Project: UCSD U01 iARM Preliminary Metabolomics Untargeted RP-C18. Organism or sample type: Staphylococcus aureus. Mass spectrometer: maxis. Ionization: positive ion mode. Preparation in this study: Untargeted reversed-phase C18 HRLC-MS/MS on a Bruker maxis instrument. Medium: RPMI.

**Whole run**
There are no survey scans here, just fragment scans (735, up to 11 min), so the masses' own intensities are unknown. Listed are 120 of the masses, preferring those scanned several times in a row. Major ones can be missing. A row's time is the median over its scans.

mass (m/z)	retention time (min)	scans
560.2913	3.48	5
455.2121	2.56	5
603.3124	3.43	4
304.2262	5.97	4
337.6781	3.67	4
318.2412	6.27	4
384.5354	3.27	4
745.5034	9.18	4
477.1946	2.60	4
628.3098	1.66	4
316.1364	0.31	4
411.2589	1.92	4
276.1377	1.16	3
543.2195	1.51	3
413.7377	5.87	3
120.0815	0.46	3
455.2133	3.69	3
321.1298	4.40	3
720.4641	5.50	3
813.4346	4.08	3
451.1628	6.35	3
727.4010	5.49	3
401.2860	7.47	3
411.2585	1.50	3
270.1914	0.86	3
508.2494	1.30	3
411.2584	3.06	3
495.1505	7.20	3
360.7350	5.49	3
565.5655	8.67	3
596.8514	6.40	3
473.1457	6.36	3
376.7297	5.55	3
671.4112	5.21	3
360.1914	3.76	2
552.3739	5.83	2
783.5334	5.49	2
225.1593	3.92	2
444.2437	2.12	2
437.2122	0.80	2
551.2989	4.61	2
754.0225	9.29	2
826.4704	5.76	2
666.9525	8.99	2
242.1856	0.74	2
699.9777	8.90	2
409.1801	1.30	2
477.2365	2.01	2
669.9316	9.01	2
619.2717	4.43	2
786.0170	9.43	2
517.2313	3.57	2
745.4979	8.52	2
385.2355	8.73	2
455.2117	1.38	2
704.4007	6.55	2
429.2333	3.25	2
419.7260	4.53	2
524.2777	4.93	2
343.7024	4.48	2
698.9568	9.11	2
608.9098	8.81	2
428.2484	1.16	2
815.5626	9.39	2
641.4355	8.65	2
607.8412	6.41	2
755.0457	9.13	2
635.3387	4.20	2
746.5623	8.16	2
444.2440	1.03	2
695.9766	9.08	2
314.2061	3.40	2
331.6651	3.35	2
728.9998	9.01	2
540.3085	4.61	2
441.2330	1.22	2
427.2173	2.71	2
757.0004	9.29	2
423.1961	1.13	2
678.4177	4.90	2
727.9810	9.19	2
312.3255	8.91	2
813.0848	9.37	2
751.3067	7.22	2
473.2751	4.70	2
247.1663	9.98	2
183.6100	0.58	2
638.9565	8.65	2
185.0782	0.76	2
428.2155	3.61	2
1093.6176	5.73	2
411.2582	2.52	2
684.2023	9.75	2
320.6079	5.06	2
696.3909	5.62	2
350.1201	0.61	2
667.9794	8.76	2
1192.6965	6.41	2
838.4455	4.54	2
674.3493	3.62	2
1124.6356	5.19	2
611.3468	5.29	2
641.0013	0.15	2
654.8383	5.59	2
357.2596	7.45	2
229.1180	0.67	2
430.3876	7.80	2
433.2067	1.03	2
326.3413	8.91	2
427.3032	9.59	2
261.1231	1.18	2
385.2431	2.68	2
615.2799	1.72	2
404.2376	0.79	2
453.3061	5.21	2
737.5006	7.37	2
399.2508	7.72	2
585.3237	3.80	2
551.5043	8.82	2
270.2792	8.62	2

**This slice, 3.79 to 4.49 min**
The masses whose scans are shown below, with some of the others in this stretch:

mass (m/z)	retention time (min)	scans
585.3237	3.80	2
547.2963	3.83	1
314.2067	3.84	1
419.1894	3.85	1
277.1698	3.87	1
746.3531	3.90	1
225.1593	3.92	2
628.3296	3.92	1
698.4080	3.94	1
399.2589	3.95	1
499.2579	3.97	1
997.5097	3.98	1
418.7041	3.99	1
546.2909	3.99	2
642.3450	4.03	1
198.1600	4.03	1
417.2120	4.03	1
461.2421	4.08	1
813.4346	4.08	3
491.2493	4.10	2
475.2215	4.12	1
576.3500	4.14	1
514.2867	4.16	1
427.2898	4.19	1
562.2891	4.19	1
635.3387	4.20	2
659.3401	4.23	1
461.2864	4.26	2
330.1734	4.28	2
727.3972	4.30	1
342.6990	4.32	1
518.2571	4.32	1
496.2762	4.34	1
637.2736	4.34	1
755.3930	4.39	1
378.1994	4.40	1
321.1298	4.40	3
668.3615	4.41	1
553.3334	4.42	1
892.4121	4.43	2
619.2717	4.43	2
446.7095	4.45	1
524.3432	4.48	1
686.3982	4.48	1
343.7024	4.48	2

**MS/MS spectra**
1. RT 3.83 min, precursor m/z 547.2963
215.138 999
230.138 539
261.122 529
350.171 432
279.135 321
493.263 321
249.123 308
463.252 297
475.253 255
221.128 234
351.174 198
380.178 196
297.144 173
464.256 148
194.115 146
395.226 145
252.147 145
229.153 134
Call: Neutral losses: 3 H2O to 493.263.

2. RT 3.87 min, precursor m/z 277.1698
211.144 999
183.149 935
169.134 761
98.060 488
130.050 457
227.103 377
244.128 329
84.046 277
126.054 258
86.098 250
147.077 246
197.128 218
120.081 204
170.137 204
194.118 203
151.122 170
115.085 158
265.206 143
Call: Fragments with one fitting formula: 115.085 C5H11N2O+, 86.098 C5H12N+, 84.046 C4H6NO+.

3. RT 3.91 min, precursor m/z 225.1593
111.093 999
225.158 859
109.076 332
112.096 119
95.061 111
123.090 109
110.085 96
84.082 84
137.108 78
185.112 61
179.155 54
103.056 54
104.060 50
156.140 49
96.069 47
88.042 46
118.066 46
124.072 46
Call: The ion is C12H21N2O2+. This scan alone may not settle the call.
Peaks: 225.158: precursor; 179.155: C11H19N2+; 156.140: C9H18NO+; 137.108: C8H13N2+; 123.090: C7H11N2+; 118.066: C8H8N+; 111.093: C6H11N2+; 109.076: C6H9N2+; 103.056: C8H7+; 95.061: C5H7N2+; 84.082: C5H10N+

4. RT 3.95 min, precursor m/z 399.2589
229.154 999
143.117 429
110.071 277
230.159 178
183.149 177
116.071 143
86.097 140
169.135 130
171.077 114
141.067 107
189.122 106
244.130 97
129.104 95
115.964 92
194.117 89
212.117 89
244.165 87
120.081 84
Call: Tentative composition C19H35N4O5+.
Peaks: 244.165: C11H22N3O3+; 244.130: C10H18N3O4+; 229.154: C11H21N2O3+; 189.122: C8H17N2O3+; 183.149: C10H19N2O+; 171.077: C7H11N2O3+; 169.135: C9H17N2O+; 143.117: C7H15N2O+; 141.067: C6H9N2O2+; 129.104: C6H13N2O+; 120.081: C8H10N+; 116.071: C5H10NO2+; 110.071: C5H8N3+; 86.097: C5H12N+
Ranked candidates for C19H34N4O5 [M+H]+: CCC(C)C(NC(=O)C1CCCN1C(=O)C(NC(=O)C(C)N)C(C)C)C(=O)O 15%; something else 85%

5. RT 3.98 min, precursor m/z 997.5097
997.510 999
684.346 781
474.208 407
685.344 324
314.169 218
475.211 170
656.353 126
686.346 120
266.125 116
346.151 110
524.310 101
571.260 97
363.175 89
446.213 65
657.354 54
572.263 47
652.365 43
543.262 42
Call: Ion C46H69N12O13+, likely [M+H]+ of C46H68N12O13; structure open.
Ranked candidates for C46H68N12O13 [M+H]+: CC(C)CC(NC(=O)C1CCCN1C(=O)C(CCC(N)=O)NC(=O)C(Cc1cnc[nH]1)NC(=O)C1CCCN1C(=O)C1CCC(=O)N1)C(=O)N1CCCC1C(=O)N1CCCC1C(=O)NC(C(=O)O)C(C)O (in silico) 8%; CCC(C)C(NC(=O)C1CCCN1C(=O)C(CCC(N)=O)NC(=O)C(Cc1cnc[nH]1)NC(=O)C1CCCN1C(=O)C1CCC(=O)N1)C(=O)N1CCCC1C(=O)N1CCCC1C(=O)NC(C(=O)O)C(C)O (in silico) 3%; something else 89%

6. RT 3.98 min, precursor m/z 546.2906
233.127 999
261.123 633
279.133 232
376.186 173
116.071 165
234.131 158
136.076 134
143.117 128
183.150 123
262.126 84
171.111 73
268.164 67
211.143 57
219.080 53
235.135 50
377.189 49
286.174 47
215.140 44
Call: [M+H]+ of C27H39N5O7; a weak lead is CC(N)C(=O)NC(C(=O)N1CCCC1C(=O)NC(Cc1ccc(O)cc1)C(=O)N1CCCC1C(=O)O)C(C)C or something close to it.
Peaks: 215.140: C10H19N2O3+; 183.150: C10H19N2O+; 143.117: C7H15N2O+; 136.076: C8H10NO+; 116.071: C5H10NO2+

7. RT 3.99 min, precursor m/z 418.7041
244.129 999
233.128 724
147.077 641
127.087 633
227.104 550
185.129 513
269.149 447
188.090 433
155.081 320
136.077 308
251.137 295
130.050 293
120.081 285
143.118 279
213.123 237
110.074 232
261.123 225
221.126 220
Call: Not annotated.

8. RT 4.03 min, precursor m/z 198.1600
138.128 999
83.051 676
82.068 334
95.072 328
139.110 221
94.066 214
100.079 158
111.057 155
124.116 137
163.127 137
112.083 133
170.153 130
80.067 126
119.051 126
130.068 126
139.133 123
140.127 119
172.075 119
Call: Tentative composition C10H20N3O+. The call may need more than this one scan.
Peaks: 138.128: C9H16N+; 111.057: C5H7N2O+; 94.066: C6H8N+; 83.051: C5H7O+

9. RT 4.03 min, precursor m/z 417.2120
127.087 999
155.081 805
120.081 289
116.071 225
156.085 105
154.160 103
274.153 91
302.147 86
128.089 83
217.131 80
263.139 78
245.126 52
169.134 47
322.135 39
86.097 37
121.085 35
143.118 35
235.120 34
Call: Ion C21H29N4O5+, likely [M+H]+ of C21H28N4O5; structure open.
Peaks: 263.139: C14H19N2O3+; 245.126: C9H17N4O4+; 217.131: C8H17N4O3+; 169.134: C9H17N2O+; 155.081: C7H11N2O2+; 154.160: C10H20N+; 127.087: C6H11N2O+; 120.081: C8H10N+; 116.071: C5H10NO2+
Ranked candidates for C21H28N4O5 [M+H]+: NCC(=O)N1CCCC1C(=O)NC(Cc1ccccc1)C(=O)N1CCCC1C(=O)O (in silico) 21%; something else 79%

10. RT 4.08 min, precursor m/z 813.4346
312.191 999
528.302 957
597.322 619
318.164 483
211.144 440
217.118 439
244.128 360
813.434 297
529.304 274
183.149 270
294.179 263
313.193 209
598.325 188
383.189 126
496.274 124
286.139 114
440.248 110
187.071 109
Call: Ion C36H61N8O13+, likely [M+H]+ of C36H60N8O13; structure open.
Peaks: 813.434: precursor; 183.149: C10H19N2O+

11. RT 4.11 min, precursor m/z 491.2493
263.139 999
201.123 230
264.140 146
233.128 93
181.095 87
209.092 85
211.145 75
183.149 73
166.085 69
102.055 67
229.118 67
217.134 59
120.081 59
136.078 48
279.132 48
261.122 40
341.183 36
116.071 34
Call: Ion C24H35N4O7+, likely [M+H]+ of C24H34N4O7; structure open. Class: Carboxylic acids and derivatives.
Peaks: 233.128: C13H17N2O2+; 229.118: C10H17N2O4+; 217.134: C13H17N2O+; 211.145: C11H19N2O2+; 209.092: C10H13N2O3+; 201.123: C9H17N2O3+; 183.149: C10H19N2O+; 120.081: C8H10N+; 102.055: C4H8NO2+
Ranked candidates for C24H34N4O7 [M+H]+: CCC(C)C(NC(=O)C(N)CC(=O)O)C(=O)N1CCCC1C(=O)NC(Cc1ccccc1)C(=O)O 14%; CC(C)C(NC(=O)C(N)CCC(=O)O)C(=O)N1CCCC1C(=O)NC(Cc1ccccc1)C(=O)O (in silico) 12%; something else 74%

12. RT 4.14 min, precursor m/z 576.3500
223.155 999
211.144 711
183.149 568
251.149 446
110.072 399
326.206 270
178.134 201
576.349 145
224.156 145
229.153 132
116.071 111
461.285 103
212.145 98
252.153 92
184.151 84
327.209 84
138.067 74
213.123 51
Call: Ion C28H46N7O6+, likely [M+H]+ of C28H45N7O6; structure open. Class: Polypeptides.
Peaks: 576.349: precursor; 461.285: C23H37N6O4+; 229.153: C11H21N2O3+; 213.123: C10H17N2O3+; 211.144: C11H19N2O2+; 183.149: C10H19N2O+; 178.134: C10H16N3+; 138.067: C6H8N3O+; 116.071: C5H10NO2+; 110.072: C5H8N3+
Ranked candidates for C28H45N7O6 [M+H]+: CC(C)CC(NC(=O)C1CCCN1C(=O)C(CC(C)C)NC(=O)C(N)Cc1cnc[nH]1)C(=O)N1CCCC1C(=O)O 13%; CCC(C)C(NC(=O)C1CCCN1C(=O)C(NC(=O)C(N)Cc1cnc[nH]1)C(C)CC)C(=O)N1CCCC1C(=O)O (in silico) 4%; CCC(C)C(NC(=O)C(N)Cc1cnc[nH]1)C(=O)N1CCCC1C(=O)NC(CC(C)C)C(=O)N1CCCC1C(=O)O (in silico) 3%; something else 80%

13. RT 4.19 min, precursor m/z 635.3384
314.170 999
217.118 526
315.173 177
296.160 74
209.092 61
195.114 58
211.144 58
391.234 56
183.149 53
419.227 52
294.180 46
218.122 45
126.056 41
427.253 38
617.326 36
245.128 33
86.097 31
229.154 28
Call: Ion C30H47N6O9+, likely [M+H]+ of C30H46N6O9; structure open. Class: Polypeptides.
Peaks: 211.144: C11H19N2O2+; 209.092: C10H13N2O3+; 195.114: C10H15N2O2+; 183.149: C10H19N2O+; 126.056: C6H8NO2+
Ranked candidates for C30H46N6O9 [M+H]+: CC(C)CC(NC(=O)C1CCCN1C(=O)C1CCC(=O)N1)C(=O)N1CCCC1C(=O)N1CCCC1C(=O)NC(C(=O)O)C(C)O (in silico) 13%; CCC(C)C(NC(=O)C1CCCN1C(=O)C1CCC(=O)N1)C(=O)N1CCCC1C(=O)N1CCCC1C(=O)NC(C(=O)O)C(C)O (in silico) 3%; something else 84%

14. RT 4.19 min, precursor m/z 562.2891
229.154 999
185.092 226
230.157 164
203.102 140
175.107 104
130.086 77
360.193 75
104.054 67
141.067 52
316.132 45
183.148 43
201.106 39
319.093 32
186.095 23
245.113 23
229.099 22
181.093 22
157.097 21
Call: Ion C24H44N5O8S+, likely [M+H]+ of C24H43N5O8S; structure open.
Peaks: 229.154: C11H21N2O3+; 185.092: C8H13N2O3+; 141.067: C6H9N2O2+; 130.086: C6H12NO2+; 104.054: C4H10NS+

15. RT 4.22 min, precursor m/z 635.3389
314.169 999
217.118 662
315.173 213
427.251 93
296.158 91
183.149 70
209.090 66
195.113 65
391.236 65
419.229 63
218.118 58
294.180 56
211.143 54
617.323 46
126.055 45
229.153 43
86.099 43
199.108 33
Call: Ion C30H47N6O9+, likely [M+H]+ of C30H46N6O9; structure open.
Peaks: 296.158: C9H22N5O6+; 229.153: C11H21N2O3+; 195.113: C10H15N2O2+; 183.149: C10H19N2O+; 126.055: C6H8NO2+
Ranked candidates for C30H46N6O9 [M+H]+: CC(C)CC(NC(=O)C1CCCN1C(=O)C1CCC(=O)N1)C(=O)N1CCCC1C(=O)N1CCCC1C(=O)NC(C(=O)O)C(C)O (in silico) 13%; CCC(C)C(NC(=O)C1CCCN1C(=O)C1CCC(=O)N1)C(=O)N1CCCC1C(=O)N1CCCC1C(=O)NC(C(=O)O)C(C)O (in silico) 3%; something else 84%

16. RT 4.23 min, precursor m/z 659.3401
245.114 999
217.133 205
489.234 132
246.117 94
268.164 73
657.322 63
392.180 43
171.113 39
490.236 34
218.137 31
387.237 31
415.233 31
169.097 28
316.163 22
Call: [M+H]+ of C32H46N6O9; probably CC(NC(=O)C(N)C(C)C)C(=O)N1CCCC1C(=O)NC(Cc1ccccc1)C(=O)N1CCCC1C(=O)NC(CCC(=O)O)C(=O)O or a near isomer.
Peaks: 217.133: C13H17N2O+

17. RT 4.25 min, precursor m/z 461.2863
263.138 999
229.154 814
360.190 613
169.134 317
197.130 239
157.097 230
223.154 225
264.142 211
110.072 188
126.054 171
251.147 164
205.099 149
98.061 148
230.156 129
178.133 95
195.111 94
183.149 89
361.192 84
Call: Formula candidates: C22H41N2O8+, score 0.21.

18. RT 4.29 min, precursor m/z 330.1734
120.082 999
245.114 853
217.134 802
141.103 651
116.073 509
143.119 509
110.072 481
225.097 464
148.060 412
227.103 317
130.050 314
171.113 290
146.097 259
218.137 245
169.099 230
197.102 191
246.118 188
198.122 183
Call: No annotation.

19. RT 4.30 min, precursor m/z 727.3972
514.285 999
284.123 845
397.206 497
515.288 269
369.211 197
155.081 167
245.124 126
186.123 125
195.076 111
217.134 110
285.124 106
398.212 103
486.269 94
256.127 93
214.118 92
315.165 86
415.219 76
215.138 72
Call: Tentative composition C32H55N8O11+.
Peaks: 217.134: C13H17N2O+; 214.118: C9H16N3O3+; 186.123: C8H16N3O2+; 155.081: C7H11N2O2+

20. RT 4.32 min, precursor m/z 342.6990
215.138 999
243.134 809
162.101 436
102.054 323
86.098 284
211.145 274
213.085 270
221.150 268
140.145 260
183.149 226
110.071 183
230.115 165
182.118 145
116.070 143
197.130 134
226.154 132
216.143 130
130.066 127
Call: Fragments with one fitting formula: 140.145 C9H18N+, 116.070 C5H10NO2+, 102.054 C4H8NO2+, 86.098 C5H12N+.

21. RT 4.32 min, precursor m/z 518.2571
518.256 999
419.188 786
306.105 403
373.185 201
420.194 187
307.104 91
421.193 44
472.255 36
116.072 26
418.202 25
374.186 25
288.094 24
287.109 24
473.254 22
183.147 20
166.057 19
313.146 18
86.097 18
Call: Ion C23H37N5NaO7+, likely [M+Na]+ of C23H37N5O7; structure open.
Peaks: 518.256: precursor; 472.255: C22H35N5NaO5+; 419.188: C18H28N4NaO6+

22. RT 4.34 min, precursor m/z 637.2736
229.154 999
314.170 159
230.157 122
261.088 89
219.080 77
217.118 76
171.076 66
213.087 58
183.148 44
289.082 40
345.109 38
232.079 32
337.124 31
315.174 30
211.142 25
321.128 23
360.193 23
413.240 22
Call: Tentative composition C26H45N4O12S+.
Peaks: 229.154: C11H21N2O3+; 217.118: C9H17N2O4+; 213.087: C9H13N2O4+; 183.148: C10H19N2O+; 171.076: C7H11N2O3+

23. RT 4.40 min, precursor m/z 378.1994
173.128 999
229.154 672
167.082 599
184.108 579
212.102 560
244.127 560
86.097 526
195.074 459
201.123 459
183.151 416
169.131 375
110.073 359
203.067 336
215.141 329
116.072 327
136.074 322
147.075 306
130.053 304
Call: Fragments with one fitting formula: 147.075 C5H11N2O3+, 116.072 C5H10NO2+, 86.097 C5H12N+.

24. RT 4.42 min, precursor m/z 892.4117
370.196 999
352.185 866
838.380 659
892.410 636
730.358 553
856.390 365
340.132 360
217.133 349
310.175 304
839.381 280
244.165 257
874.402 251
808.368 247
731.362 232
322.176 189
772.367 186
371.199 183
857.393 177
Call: Neutral losses: H2O to 874.402, 2 H2O to 856.390, 3 H2O to 838.380, C6H10O5 to 730.358.

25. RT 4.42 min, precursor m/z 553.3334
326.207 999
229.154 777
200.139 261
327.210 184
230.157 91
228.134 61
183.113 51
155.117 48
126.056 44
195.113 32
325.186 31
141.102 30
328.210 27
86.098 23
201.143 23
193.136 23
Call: [M+H]+ of C26H44N6O7; a weak lead is CCC(C)C(NC(=O)C(N)CC(N)=O)C(=O)N1CCCC1C(=O)N1CCCC1C(=O)NC(CC(C)C)C(=O)O or something close to it.
Peaks: 229.154: C11H21N2O3+; 200.139: C9H18N3O2+; 183.113: C9H15N2O2+; 126.056: C6H8NO2+

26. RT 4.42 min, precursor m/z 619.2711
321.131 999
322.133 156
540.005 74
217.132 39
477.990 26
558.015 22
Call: The ion is C30H44NaO12+.

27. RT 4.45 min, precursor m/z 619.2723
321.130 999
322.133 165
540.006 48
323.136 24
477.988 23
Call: The ion is C30H44NaO12+.

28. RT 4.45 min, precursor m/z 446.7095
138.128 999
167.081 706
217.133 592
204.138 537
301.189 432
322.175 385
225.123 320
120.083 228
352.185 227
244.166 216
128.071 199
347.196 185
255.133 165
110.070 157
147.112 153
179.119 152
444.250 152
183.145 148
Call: Fragments with one fitting formula: 147.112 C6H15N2O2+.

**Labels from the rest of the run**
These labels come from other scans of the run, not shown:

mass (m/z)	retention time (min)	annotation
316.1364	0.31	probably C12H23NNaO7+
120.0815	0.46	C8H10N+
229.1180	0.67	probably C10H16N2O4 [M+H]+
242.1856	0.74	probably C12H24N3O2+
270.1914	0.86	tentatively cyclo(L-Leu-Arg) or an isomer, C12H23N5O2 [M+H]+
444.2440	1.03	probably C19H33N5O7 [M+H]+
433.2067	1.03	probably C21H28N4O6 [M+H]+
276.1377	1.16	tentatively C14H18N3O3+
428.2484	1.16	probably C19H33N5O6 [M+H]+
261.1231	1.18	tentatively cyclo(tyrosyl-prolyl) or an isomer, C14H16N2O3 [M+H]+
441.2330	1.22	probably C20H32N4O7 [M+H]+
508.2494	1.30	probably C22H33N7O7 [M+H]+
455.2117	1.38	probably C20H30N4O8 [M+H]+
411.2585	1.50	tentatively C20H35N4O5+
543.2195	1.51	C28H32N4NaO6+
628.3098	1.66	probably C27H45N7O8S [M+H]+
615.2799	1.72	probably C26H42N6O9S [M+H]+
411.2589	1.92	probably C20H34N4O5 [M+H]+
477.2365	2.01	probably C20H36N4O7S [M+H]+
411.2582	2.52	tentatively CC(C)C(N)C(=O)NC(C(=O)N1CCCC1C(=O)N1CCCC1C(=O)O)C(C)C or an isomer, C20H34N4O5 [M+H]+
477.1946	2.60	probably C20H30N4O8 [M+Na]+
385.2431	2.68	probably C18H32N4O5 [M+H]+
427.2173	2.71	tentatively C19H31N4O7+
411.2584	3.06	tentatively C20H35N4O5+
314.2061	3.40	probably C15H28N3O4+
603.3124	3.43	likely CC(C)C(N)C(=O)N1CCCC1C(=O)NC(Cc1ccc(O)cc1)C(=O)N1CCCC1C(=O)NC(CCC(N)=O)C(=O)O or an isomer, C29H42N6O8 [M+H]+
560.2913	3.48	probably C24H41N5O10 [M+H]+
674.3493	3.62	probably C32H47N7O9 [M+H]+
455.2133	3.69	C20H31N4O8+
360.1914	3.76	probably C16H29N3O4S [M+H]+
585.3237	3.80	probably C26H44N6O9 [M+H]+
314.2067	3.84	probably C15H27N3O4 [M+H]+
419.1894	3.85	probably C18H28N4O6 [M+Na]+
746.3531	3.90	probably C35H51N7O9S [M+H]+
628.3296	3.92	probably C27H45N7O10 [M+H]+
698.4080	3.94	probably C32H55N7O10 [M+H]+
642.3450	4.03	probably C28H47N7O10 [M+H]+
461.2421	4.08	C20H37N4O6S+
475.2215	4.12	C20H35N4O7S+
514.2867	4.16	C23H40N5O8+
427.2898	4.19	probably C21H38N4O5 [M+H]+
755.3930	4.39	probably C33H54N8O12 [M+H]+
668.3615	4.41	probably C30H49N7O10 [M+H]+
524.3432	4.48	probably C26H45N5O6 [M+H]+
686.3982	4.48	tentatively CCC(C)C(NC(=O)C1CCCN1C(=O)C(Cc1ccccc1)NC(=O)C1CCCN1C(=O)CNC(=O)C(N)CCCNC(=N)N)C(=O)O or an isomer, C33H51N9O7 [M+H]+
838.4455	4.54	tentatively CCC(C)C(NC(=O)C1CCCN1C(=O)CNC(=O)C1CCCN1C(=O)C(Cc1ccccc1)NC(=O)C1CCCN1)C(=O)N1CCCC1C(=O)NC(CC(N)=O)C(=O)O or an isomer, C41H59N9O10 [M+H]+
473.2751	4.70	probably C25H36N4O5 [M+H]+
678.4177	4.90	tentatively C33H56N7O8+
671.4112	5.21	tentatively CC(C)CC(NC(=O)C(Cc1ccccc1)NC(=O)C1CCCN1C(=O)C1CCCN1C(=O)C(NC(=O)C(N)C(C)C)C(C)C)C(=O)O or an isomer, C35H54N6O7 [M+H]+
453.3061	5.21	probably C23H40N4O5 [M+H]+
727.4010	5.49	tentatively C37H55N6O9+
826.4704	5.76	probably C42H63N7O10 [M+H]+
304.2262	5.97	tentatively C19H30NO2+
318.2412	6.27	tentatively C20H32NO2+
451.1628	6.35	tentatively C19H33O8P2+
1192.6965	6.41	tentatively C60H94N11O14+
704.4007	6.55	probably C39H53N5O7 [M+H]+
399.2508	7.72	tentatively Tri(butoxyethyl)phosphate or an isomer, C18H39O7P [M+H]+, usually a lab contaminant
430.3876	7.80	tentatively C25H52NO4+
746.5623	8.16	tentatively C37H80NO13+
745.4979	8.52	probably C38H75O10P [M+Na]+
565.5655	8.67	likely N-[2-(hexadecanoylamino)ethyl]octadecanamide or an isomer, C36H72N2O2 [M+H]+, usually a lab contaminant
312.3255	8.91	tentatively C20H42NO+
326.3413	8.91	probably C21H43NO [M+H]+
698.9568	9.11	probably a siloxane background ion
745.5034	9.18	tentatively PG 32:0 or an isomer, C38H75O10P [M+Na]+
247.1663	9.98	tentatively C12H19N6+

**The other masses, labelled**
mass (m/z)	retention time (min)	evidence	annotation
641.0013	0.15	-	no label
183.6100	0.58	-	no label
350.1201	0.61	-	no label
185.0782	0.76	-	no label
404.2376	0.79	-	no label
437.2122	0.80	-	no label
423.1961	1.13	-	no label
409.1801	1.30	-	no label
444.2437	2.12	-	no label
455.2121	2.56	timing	probably [M+H]+ of the molecule that gives 477.1946 (C20H30N4O8)
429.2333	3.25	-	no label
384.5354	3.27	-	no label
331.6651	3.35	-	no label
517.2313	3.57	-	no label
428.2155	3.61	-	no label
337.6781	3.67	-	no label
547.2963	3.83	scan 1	no label
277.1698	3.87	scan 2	no label
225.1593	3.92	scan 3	probably C12H21N2O2+
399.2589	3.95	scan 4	tentatively C19H35N4O5+
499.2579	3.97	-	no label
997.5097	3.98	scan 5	probably C46H68N12O13 [M+H]+
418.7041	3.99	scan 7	no label
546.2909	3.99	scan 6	tentatively CC(N)C(=O)NC(C(=O)N1CCCC1C(=O)NC(Cc1ccc(O)cc1)C(=O)N1CCCC1C(=O)O)C(C)C or an isomer, C27H39N5O7 [M+H]+
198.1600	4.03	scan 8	tentatively C10H20N3O+
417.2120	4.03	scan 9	probably C21H28N4O5 [M+H]+
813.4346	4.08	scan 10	probably C36H60N8O13 [M+H]+
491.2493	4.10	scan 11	probably C24H34N4O7 [M+H]+
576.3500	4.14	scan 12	probably C28H45N7O6 [M+H]+
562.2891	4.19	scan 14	probably C24H43N5O8S [M+H]+
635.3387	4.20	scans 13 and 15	probably C30H46N6O9 [M+H]+
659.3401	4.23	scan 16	likely CC(NC(=O)C(N)C(C)C)C(=O)N1CCCC1C(=O)NC(Cc1ccccc1)C(=O)N1CCCC1C(=O)NC(CCC(=O)O)C(=O)O or an isomer, C32H46N6O9 [M+H]+
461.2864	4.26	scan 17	no label
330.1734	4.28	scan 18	no label
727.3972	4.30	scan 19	tentatively C32H55N8O11+
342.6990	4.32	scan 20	no label
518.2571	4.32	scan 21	probably C23H37N5O7 [M+Na]+
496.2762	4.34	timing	probably [M+H]+ of the molecule that gives 518.2571 (C23H37N5O7)
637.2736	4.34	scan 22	tentatively C26H45N4O12S+
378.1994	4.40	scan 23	no label
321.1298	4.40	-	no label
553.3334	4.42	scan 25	tentatively CCC(C)C(NC(=O)C(N)CC(N)=O)C(=O)N1CCCC1C(=O)N1CCCC1C(=O)NC(CC(C)C)C(=O)O or an isomer, C26H44N6O7 [M+H]+
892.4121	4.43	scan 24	no label
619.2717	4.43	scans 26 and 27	C30H44NaO12+
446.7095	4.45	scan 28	no label
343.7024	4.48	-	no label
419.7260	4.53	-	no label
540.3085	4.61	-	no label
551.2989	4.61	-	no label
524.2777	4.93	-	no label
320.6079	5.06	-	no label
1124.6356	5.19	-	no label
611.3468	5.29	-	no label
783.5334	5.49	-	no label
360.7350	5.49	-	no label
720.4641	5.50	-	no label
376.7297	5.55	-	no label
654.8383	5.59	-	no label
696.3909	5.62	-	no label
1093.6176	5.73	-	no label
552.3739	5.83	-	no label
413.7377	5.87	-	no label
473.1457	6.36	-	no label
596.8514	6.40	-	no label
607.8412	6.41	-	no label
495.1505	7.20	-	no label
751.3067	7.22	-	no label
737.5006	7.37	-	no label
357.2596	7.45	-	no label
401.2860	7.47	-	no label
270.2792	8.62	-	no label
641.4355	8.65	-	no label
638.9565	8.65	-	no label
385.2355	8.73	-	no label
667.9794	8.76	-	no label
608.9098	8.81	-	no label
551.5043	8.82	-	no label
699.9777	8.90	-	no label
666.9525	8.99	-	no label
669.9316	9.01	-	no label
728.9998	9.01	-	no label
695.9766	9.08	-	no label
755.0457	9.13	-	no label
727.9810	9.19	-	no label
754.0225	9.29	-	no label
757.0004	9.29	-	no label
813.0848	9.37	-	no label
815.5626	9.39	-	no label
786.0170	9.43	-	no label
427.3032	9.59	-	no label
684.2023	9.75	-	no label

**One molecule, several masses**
- At 2.60 min, 2 masses probably come from one molecule, C20H30N4O8: 477.1946 [M+Na]+ and 455.2121 [M+H]+.
- At 4.32 min, 2 masses probably come from one molecule, C23H37N5O7: 518.2571 [M+Na]+ and 496.2762 [M+H]+.